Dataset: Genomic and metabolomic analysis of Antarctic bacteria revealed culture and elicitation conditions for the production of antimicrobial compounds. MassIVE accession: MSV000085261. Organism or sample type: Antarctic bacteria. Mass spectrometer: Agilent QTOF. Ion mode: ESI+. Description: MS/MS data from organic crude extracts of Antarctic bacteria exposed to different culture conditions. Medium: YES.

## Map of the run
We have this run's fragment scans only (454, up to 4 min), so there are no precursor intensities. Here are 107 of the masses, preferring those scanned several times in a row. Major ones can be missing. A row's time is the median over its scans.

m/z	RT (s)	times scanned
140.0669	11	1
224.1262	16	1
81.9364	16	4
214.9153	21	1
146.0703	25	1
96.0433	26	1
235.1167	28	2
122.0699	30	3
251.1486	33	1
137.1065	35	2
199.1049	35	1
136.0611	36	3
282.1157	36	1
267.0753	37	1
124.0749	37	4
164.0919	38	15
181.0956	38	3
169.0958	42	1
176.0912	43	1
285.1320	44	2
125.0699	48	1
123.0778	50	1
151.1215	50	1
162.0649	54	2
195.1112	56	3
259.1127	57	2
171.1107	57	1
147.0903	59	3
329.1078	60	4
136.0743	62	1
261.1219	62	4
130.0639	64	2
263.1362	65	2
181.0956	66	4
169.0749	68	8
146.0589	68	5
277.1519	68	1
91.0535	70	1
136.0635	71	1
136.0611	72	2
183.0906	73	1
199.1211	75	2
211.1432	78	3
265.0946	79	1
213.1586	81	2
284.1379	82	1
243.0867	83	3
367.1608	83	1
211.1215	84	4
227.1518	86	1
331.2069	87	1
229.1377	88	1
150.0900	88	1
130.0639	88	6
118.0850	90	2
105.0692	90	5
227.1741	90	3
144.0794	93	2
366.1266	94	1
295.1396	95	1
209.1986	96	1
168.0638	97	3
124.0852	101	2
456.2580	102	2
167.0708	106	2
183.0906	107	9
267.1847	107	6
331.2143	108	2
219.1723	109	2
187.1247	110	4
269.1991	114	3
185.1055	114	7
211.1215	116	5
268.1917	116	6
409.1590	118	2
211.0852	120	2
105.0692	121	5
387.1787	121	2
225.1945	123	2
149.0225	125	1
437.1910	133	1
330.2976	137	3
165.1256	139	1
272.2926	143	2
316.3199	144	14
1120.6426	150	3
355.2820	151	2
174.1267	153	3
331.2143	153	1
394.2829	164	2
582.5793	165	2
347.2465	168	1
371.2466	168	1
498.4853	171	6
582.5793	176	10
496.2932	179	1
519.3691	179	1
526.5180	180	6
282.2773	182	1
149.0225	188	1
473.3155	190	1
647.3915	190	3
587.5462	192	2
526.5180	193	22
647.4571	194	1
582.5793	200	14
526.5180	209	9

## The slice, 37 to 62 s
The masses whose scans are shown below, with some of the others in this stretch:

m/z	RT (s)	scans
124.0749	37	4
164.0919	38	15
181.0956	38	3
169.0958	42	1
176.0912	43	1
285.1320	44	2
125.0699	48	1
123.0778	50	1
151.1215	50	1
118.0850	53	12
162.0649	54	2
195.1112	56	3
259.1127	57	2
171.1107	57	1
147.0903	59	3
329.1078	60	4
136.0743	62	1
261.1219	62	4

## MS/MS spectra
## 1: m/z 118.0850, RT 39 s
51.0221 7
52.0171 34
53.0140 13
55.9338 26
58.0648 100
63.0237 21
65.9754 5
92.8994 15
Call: Ion formula probably C5H12NO2+. Confidence 0.89.
Peaks: 58.0648 = C3H8N+; 52.0171 = C3H2N+; 51.0221 = C4H3+

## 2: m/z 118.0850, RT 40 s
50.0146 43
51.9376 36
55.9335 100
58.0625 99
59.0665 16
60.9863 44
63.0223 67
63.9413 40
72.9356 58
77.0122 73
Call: Ion formula probably C5H12NO2+. This scan alone may not settle the call. Much of the strong signal is not assigned to this ion.

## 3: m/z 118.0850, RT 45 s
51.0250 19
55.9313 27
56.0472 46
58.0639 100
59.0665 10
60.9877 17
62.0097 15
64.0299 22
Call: The ion is C5H12NO2+. This scan alone may not settle the call. Much of the strong signal is not assigned to this ion.

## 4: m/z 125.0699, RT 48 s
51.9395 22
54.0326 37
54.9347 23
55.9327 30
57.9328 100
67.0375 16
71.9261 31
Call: Ion formula probably C6H9N2O+. This scan alone may not settle the call. Much of the strong signal is not assigned to this ion.

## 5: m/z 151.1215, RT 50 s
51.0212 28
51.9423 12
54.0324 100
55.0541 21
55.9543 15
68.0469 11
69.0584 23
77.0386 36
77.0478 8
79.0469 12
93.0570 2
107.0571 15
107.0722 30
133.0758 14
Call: C9H15N2+; most likely C9H14N2 as [M+H]+. No structure assigned. This scan alone may not settle the call. Confidence 0.76.
Peaks: 77.0386 = C6H5+; 55.0541 = C4H7+; 54.0324 = C3H4N+; 51.0212 = C4H3+

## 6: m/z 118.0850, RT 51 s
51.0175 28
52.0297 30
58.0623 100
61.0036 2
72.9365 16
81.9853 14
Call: The ion is C5H12NO2+. This scan alone may not settle the call. Much of the strong signal is not assigned to this ion.

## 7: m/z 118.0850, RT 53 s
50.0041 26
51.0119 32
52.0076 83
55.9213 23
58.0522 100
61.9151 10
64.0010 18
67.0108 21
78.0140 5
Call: Ion formula probably C5H12NO2+. This scan alone may not settle the call. Much of the strong signal is not assigned to this ion.

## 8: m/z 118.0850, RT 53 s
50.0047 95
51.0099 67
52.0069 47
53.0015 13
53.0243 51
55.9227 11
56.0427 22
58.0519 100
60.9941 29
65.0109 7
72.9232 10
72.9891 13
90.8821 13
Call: The ion is C5H12NO2+. This scan alone may not settle the call. Much of the strong signal is not assigned to this ion.

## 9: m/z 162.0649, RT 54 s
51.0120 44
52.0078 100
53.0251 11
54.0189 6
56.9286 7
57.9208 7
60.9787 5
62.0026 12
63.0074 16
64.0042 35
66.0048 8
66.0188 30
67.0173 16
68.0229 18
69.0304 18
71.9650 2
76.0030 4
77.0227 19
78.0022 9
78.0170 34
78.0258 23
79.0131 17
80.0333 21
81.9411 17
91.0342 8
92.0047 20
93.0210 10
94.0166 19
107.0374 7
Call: The ion is C8H8N3O+. This scan alone may not settle the call. Much of the strong signal is not assigned to this ion.

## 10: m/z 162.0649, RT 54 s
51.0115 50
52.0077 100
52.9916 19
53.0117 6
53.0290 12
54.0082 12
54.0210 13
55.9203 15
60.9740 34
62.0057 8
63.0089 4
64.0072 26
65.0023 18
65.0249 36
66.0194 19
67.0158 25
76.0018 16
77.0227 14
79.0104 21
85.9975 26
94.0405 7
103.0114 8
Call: The ion is C8H8N3O+. This scan alone may not settle the call. Much of the strong signal is not assigned to this ion.

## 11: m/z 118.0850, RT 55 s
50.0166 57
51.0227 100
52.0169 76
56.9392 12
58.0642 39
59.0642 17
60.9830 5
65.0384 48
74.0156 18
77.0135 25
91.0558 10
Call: Ion formula probably C5H12NO2+. Confidence 0.57.
Peaks: 65.0384 = C5H5+; 58.0642 = C3H8N+; 52.0169 = C3H2N+; 51.0227 = C4H3+

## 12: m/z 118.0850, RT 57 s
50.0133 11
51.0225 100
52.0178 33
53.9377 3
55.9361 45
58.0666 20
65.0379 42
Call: Ion formula probably C5H12NO2+. Confidence 0.57.
Peaks: 65.0379 = C5H5+; 52.0178 = C3H2N+; 51.0225 = C4H3+

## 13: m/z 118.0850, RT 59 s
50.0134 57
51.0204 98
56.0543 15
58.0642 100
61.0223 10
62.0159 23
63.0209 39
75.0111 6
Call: The ion is C5H12NO2+. This scan alone may not settle the call.

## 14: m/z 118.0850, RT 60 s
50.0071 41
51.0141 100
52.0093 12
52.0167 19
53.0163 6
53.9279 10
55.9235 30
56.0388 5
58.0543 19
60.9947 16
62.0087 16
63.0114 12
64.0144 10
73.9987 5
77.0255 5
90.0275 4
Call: The ion is C5H12NO2+. This scan alone may not settle the call. Much of the strong signal is not assigned to this ion.

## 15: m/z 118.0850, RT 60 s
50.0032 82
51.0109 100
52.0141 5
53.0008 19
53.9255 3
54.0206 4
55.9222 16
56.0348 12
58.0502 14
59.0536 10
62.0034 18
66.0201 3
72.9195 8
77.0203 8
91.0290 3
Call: Ion formula probably C5H12NO2+.

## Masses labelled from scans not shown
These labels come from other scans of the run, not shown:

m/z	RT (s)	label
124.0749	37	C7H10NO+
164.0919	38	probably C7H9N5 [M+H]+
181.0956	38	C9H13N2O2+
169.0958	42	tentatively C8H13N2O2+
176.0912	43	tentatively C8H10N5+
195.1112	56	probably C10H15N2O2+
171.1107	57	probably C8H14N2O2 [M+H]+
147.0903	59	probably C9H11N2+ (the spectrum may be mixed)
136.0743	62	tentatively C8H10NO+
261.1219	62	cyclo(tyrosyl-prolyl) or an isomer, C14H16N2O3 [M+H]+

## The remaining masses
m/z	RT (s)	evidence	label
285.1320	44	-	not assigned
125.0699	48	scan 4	tentatively C6H9N2O+ (the spectrum may be mixed)
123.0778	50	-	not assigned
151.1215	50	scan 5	probably C9H14N2 [M+H]+
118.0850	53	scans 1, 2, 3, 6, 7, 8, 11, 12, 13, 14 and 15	tentatively C5H12NO2+
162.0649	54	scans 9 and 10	probably C8H8N3O+ (the spectrum may be mixed)
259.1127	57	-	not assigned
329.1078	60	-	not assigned